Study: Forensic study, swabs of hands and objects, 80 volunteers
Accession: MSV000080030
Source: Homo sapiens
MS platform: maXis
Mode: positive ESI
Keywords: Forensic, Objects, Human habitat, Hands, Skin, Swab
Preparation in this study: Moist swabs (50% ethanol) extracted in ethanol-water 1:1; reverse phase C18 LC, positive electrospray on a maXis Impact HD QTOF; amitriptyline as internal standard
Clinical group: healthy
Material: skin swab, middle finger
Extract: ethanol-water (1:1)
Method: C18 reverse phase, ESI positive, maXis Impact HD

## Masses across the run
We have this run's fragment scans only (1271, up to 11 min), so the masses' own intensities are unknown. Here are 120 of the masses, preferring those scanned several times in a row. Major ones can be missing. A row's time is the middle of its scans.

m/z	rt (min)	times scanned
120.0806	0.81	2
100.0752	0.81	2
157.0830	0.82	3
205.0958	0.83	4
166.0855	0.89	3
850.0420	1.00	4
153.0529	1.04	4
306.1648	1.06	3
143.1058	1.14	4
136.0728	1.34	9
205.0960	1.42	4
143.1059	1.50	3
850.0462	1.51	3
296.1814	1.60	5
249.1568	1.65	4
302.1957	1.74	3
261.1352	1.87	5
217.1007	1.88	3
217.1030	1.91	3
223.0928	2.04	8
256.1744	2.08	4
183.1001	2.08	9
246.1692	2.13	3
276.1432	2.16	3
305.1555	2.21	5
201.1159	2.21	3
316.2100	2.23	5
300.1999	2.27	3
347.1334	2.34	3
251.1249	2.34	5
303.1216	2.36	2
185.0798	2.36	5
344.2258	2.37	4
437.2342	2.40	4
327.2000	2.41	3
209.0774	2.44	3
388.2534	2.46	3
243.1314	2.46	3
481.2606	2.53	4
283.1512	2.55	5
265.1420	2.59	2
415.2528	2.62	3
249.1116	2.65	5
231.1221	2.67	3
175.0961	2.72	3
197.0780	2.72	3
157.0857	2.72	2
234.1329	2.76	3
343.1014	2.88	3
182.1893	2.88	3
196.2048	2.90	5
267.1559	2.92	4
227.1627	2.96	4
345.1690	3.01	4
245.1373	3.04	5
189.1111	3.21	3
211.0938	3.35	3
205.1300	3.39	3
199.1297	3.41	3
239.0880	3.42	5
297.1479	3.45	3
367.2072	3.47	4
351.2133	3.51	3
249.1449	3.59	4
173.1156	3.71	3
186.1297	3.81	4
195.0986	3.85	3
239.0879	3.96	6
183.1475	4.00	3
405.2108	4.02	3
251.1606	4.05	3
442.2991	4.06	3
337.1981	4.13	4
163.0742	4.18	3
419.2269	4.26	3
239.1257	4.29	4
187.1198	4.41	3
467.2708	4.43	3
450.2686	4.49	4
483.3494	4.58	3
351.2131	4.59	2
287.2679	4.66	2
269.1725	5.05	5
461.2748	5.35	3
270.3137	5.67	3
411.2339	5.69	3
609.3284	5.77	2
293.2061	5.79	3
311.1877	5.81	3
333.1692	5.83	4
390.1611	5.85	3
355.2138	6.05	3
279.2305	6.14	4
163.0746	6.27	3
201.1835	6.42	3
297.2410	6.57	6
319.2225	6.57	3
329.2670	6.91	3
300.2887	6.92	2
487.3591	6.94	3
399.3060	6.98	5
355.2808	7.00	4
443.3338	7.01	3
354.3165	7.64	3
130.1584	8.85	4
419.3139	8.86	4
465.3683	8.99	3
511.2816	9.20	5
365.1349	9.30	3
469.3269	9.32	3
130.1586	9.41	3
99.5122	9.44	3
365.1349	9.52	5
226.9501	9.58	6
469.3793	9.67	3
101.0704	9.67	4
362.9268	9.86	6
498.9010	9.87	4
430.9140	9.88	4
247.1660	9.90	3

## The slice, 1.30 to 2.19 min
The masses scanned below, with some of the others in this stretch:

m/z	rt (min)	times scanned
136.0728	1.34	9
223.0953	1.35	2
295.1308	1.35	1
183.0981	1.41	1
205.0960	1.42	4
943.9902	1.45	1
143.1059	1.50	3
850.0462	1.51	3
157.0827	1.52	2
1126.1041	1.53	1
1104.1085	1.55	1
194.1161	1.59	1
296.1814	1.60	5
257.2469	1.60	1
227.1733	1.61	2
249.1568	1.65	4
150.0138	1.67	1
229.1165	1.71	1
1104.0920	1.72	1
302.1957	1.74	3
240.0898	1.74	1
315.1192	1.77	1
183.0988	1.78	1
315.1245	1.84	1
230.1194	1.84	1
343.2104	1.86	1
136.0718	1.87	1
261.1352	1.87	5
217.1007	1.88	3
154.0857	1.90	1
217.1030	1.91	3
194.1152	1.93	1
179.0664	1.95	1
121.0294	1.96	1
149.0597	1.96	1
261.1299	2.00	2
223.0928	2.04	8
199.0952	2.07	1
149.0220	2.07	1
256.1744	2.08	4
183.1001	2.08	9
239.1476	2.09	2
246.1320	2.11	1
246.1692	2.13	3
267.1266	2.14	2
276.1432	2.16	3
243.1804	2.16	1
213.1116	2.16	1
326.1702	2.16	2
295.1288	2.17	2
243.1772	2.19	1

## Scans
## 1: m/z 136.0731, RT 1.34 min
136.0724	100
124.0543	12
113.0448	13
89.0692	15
Tentative composition C6H11NNaO+. This scan alone may not settle the call.

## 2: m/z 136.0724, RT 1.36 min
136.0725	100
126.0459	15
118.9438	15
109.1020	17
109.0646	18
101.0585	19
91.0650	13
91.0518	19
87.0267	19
Tentative composition C6H11NNaO+. This scan alone may not settle the call.

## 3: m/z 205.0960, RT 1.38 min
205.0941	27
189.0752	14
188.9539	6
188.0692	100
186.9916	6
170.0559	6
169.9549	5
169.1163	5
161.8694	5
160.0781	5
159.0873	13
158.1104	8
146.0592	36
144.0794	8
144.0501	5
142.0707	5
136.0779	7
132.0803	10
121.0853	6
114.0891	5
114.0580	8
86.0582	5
Ion C11H13N2O2+, likely [M+H]+ of C11H12N2O2; structure open. (p = 0.92).
Structure candidates for C11H12N2O2 [M+H]+, most likely first: Tryptophan, NC(Cc1c[nH]c2ccccc12)C(=O)O, p=24%; 2-(1H-indol-3-ylmethylamino)acetic acid, O=C(O)CNCc1c[nH]c2ccccc12, p=4%; other, p=72%
Peak assignments: 205.0941: C11H13N2O2+ (precursor); 188.0692: C11H10NO2+ (loss of NH3); 146.0592: C9H8NO+ (loss of C2H5NO); 144.0794: C10H10N+ (loss of CH3NO2); 132.0803: C9H10N+ (loss of C2H3NO2)

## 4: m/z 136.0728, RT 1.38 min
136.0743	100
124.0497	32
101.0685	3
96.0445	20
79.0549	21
Tentative composition C6H11NNaO+. This scan alone may not settle the call.

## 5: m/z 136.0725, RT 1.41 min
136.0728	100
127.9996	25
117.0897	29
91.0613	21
Tentative composition C6H11NNaO+. This scan alone may not settle the call.

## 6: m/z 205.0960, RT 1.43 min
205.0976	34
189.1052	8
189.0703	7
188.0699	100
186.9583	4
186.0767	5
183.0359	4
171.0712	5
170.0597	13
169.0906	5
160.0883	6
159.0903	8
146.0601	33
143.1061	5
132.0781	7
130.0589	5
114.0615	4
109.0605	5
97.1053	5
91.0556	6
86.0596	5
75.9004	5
Ion C11H13N2O2+, likely [M+H]+ of C11H12N2O2; structure open. (p = 0.90).
Structure candidates for C11H12N2O2 [M+H]+, most likely first: Tryptophan, NC(Cc1c[nH]c2ccccc12)C(=O)O, p=24%; 2-(1H-indol-3-ylmethylamino)acetic acid, O=C(O)CNCc1c[nH]c2ccccc12, p=4%; other, p=72%
Peak assignments: 205.0976: C11H13N2O2+ (precursor); 188.0699: C11H10NO2+ (loss of NH3); 170.0597: C11H8NO+ (loss of H2O + NH3); 159.0903: C10H11N2+ (loss of CH2O2); 146.0601: C9H8NO+ (loss of C2H5NO); 86.0596: C4H8NO+

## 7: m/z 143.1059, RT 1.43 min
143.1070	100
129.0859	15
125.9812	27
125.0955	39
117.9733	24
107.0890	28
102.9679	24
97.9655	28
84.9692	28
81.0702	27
Ion C8H15O2+, likely [M+H]+ of C8H14O2; structure open.

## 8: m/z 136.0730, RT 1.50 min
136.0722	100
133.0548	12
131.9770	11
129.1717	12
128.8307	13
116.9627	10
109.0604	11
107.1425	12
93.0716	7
Tentative composition C6H11NNaO+. This scan alone may not settle the call.

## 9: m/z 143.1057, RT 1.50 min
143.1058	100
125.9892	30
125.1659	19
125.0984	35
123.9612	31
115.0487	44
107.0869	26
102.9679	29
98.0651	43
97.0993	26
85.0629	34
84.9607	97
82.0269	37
Ion C8H15O2+, likely [M+H]+ of C8H14O2; structure open. Some main peaks are unassigned, so the spectrum may be mixed.

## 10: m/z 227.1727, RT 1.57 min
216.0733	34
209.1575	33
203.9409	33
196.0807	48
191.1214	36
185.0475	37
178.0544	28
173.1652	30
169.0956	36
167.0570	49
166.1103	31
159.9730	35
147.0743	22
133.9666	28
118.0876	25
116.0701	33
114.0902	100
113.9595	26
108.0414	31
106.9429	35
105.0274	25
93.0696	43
Possibly a dimer of the ion at 114.0902. By mass alone: 173.1652 C9H21N2O+.

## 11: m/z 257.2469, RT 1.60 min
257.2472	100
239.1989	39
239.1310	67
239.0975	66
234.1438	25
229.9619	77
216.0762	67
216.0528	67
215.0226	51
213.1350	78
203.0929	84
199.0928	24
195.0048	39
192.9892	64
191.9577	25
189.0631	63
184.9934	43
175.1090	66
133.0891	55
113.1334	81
Tentative composition C16H33O2+. Some main peaks are unassigned, so the spectrum may be mixed.

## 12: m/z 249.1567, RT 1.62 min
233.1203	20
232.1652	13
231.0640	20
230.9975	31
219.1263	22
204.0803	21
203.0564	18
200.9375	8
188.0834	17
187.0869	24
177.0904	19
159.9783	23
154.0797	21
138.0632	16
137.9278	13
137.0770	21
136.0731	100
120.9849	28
Tentative composition C12H22N2NaO2+. Another ion of the same compound would help confirm this. Some main peaks are unassigned, so the spectrum may be mixed.

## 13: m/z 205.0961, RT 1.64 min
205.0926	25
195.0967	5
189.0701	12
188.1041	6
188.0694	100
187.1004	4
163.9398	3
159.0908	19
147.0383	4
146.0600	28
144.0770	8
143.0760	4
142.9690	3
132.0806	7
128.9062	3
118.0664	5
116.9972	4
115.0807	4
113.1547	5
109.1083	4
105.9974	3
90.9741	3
Tentative composition C11H13N2O2+. Another ion of the same compound would help confirm this. (p = 0.72).
Peak assignments: 188.0694: C11H10NO2+ (loss of NH3); 159.0908: C10H11N2+ (loss of CH2O2); 146.0600: C9H8NO+ (loss of C2H5NO); 132.0806: C9H10N+ (loss of C2H3NO2)

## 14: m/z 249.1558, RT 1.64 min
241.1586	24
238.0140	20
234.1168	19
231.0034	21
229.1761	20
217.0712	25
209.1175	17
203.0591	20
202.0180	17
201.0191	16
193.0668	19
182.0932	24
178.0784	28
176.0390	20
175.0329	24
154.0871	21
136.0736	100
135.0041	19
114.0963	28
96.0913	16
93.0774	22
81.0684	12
Tentative composition C12H22N2NaO2+. Another ion of the same compound would help confirm this. Some main peaks are unassigned, so the spectrum may be mixed.

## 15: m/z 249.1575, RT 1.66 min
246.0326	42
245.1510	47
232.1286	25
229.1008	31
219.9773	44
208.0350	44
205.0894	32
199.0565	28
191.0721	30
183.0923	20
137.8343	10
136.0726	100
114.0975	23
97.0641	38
Tentative composition C12H22N2NaO2+. Another ion of the same compound would help confirm this. Some main peaks are unassigned, so the spectrum may be mixed.

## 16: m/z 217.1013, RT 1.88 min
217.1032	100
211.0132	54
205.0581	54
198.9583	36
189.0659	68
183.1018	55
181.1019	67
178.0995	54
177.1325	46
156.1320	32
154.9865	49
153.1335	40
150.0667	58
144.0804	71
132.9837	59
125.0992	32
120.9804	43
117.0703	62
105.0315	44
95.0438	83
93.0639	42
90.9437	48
Unassigned.

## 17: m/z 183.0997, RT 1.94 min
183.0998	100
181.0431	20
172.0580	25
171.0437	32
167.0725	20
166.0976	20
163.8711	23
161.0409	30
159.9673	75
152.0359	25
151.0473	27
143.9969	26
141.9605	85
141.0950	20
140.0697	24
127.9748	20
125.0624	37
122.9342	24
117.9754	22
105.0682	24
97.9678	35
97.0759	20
Tentative composition C10H15O3+. This scan alone may not settle the call. Some main peaks are unassigned, so the spectrum may be mixed.

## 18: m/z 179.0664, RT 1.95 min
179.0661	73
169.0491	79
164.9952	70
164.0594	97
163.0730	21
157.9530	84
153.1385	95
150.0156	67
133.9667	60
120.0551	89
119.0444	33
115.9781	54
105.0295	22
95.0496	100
Mass differences fit C2H4O2 to 119.0444. By mass alone: 95.0496 C6H7O+.

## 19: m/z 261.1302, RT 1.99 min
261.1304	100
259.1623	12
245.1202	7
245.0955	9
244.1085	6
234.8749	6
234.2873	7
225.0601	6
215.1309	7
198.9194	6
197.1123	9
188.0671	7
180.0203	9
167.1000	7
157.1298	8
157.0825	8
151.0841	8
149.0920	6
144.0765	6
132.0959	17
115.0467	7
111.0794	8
Tentative composition C10H22NaO6+. Another ion of the same compound would help confirm this.

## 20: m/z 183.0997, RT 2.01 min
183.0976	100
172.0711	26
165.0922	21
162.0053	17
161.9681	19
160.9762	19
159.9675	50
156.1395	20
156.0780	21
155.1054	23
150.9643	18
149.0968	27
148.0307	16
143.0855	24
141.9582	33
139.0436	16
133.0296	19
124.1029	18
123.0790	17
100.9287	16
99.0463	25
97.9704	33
Mass differences fit CO to 155.1054, C2H4O2 to 123.0790.

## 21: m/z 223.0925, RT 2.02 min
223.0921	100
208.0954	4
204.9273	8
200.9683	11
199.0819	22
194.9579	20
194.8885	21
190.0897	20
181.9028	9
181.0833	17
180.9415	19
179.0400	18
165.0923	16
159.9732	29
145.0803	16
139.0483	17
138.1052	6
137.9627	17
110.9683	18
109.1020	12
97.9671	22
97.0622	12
Tentative composition C10H16NaO4+. Another ion of the same compound would help confirm this. Some main peaks are unassigned, so the spectrum may be mixed.

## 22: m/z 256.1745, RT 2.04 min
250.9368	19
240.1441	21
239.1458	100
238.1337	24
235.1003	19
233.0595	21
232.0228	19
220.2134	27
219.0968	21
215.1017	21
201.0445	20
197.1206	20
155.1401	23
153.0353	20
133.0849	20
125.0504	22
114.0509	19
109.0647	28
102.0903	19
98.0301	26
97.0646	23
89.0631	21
The ion is C10H26NO6+. This scan alone may not settle the call. Some main peaks are unassigned, so the spectrum may be mixed.

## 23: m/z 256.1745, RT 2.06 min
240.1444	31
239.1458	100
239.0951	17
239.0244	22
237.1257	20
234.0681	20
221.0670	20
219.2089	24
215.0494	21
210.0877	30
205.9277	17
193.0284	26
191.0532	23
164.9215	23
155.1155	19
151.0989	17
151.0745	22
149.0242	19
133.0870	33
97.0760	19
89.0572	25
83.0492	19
The ion is C10H26NO6+. This scan alone may not settle the call. Some main peaks are unassigned, so the spectrum may be mixed.

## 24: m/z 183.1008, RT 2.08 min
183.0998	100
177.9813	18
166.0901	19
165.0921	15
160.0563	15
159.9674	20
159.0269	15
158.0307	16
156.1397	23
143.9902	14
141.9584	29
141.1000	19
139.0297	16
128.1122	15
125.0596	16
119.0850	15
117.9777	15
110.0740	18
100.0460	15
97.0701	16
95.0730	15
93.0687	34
Ion C10H15O3+, likely [M+H]+ of C10H14O3; structure open. Some main peaks are unassigned, so the spectrum may be mixed.

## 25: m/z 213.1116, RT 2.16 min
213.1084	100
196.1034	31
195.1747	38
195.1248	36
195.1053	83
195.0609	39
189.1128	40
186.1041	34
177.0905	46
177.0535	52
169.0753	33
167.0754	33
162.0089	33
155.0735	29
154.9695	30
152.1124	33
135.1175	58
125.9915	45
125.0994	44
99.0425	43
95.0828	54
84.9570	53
Mass differences fit 2 H2O to 177.0905. By mass alone: 135.1175 C10H15+.

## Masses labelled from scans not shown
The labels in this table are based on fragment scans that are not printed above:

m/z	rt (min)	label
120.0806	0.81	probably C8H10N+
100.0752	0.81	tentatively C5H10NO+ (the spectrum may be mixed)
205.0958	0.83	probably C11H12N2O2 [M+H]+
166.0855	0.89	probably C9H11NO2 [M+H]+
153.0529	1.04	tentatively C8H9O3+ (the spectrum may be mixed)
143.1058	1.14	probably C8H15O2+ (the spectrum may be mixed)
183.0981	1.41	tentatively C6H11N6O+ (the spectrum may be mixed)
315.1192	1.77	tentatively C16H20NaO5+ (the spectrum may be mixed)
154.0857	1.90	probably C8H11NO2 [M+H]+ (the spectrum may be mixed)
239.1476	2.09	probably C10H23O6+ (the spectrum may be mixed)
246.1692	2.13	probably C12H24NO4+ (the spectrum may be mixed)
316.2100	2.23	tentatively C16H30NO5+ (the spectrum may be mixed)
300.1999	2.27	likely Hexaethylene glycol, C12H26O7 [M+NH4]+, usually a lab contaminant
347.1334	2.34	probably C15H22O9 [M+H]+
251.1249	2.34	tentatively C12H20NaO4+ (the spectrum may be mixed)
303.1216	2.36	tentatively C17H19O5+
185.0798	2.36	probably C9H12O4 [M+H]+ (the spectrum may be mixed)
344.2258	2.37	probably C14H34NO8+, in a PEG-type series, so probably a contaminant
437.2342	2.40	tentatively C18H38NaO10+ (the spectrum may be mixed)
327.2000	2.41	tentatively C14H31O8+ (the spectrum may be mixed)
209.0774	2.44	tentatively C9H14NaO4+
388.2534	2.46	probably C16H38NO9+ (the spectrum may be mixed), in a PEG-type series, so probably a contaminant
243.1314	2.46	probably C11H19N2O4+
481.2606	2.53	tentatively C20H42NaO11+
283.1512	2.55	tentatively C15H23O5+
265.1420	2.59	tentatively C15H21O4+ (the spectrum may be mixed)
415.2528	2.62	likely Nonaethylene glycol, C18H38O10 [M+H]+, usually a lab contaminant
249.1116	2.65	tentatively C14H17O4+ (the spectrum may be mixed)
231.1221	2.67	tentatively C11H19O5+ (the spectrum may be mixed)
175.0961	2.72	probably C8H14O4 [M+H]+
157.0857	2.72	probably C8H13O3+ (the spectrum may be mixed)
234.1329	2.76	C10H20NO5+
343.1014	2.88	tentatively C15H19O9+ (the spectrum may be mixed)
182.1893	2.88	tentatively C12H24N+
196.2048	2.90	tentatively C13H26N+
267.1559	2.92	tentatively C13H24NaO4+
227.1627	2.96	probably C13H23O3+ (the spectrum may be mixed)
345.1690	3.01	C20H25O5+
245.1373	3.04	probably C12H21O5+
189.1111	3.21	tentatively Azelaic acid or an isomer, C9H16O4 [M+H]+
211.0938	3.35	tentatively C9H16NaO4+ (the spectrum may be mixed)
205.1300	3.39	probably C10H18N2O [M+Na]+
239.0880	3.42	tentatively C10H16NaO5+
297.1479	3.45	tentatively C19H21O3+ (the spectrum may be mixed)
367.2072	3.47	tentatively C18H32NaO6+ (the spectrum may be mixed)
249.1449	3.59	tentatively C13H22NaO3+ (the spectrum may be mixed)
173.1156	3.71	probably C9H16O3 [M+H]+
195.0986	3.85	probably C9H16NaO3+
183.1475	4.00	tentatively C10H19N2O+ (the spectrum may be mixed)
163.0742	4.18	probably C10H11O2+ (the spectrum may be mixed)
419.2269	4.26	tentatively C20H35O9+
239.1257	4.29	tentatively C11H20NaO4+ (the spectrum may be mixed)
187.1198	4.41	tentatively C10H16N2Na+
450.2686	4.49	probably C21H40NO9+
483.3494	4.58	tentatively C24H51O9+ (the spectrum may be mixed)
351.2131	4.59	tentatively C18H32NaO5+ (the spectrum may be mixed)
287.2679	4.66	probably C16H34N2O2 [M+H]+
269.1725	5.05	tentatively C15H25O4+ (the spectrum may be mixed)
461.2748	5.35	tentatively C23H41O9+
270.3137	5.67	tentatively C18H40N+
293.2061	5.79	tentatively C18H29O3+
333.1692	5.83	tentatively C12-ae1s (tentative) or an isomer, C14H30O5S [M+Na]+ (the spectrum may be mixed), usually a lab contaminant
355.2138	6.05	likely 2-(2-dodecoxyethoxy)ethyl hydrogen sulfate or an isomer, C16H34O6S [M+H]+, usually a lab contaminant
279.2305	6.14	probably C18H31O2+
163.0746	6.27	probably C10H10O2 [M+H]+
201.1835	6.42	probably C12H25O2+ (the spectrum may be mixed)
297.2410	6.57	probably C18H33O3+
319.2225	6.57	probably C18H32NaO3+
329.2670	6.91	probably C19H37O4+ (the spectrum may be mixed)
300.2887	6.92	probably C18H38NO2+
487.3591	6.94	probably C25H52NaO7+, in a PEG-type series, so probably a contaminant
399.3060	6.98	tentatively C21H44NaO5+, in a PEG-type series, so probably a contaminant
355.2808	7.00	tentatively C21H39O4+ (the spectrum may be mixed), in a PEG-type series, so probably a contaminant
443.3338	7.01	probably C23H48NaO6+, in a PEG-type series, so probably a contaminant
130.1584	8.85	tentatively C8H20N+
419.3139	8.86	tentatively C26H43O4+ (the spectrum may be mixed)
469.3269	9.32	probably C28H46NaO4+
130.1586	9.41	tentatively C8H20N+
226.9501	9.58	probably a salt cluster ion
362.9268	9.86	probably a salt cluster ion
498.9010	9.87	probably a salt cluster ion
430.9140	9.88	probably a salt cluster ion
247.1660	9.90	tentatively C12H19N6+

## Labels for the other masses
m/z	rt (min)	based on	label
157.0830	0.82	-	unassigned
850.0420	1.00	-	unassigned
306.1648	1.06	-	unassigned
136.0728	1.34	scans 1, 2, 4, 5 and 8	tentatively C6H11NNaO+
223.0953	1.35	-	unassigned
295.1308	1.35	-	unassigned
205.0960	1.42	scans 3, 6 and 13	probably C11H12N2O2 [M+H]+
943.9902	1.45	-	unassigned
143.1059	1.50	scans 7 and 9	probably C8H14O2 [M+H]+
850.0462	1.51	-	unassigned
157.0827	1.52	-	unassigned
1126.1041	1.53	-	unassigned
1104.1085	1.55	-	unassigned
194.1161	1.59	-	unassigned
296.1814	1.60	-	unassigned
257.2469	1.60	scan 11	tentatively C16H33O2+ (the spectrum may be mixed)
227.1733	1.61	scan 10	unassigned
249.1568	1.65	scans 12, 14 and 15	tentatively C12H22N2NaO2+ (the spectrum may be mixed)
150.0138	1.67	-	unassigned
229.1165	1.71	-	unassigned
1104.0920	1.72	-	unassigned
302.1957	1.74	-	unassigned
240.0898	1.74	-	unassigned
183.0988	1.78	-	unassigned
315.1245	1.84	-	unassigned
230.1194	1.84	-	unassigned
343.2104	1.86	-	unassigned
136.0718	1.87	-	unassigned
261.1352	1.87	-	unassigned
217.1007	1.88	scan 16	unassigned
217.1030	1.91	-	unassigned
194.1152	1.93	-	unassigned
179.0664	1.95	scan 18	unassigned
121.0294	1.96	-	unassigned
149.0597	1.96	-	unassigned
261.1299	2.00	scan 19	tentatively C10H22NaO6+
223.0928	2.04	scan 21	tentatively C10H16NaO4+ (the spectrum may be mixed)
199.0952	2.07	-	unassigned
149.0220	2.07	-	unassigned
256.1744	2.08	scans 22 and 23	probably C10H26NO6+ (the spectrum may be mixed), in a PEG-type series, so probably a contaminant
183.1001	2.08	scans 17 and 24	probably C10H14O3 [M+H]+ (the spectrum may be mixed)
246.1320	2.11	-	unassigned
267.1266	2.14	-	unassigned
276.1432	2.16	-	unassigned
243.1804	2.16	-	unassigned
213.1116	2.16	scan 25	unassigned
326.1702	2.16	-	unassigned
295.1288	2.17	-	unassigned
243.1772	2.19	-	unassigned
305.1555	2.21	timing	probably [M+Na]+ of the molecule that gives 300.1999 (likely Hexaethylene glycol), usually a lab contaminant
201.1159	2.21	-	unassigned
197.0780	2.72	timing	probably [M+Na]+ of the molecule that gives 175.0961 (C8H14O4)
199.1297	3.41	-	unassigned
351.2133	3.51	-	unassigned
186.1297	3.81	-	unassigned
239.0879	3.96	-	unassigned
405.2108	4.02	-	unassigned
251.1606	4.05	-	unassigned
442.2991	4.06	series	likely a PEG-type polymer or detergent, one of a series 44.026 Da apart in neutral mass
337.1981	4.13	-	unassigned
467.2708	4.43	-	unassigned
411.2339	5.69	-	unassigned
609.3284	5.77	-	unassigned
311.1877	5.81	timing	probably [M+H]+ of the molecule that gives 333.1692 (tentatively C12-ae1s (tentative) or an isomer), usually a lab contaminant
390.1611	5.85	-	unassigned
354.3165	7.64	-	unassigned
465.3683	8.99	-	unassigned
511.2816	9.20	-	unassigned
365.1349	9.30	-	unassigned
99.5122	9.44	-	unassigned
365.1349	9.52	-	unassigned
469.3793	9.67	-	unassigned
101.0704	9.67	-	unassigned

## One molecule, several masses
- At 2.27 min, 2 masses probably come from one molecule, likely Hexaethylene glycol (C12H26O7), usually a lab contaminant: 300.1999 [M+NH4]+ and 305.1555 [M+Na]+.
- At 2.72 min, 2 masses probably come from one molecule, C8H14O4: 175.0961 [M+H]+ and 197.0780 [M+Na]+.
- At 5.83 min, 2 masses probably come from one molecule, tentatively C12-ae1s (tentative) or an isomer (C14H30O5S), usually a lab contaminant: 333.1692 [M+Na]+ and 311.1877 [M+H]+.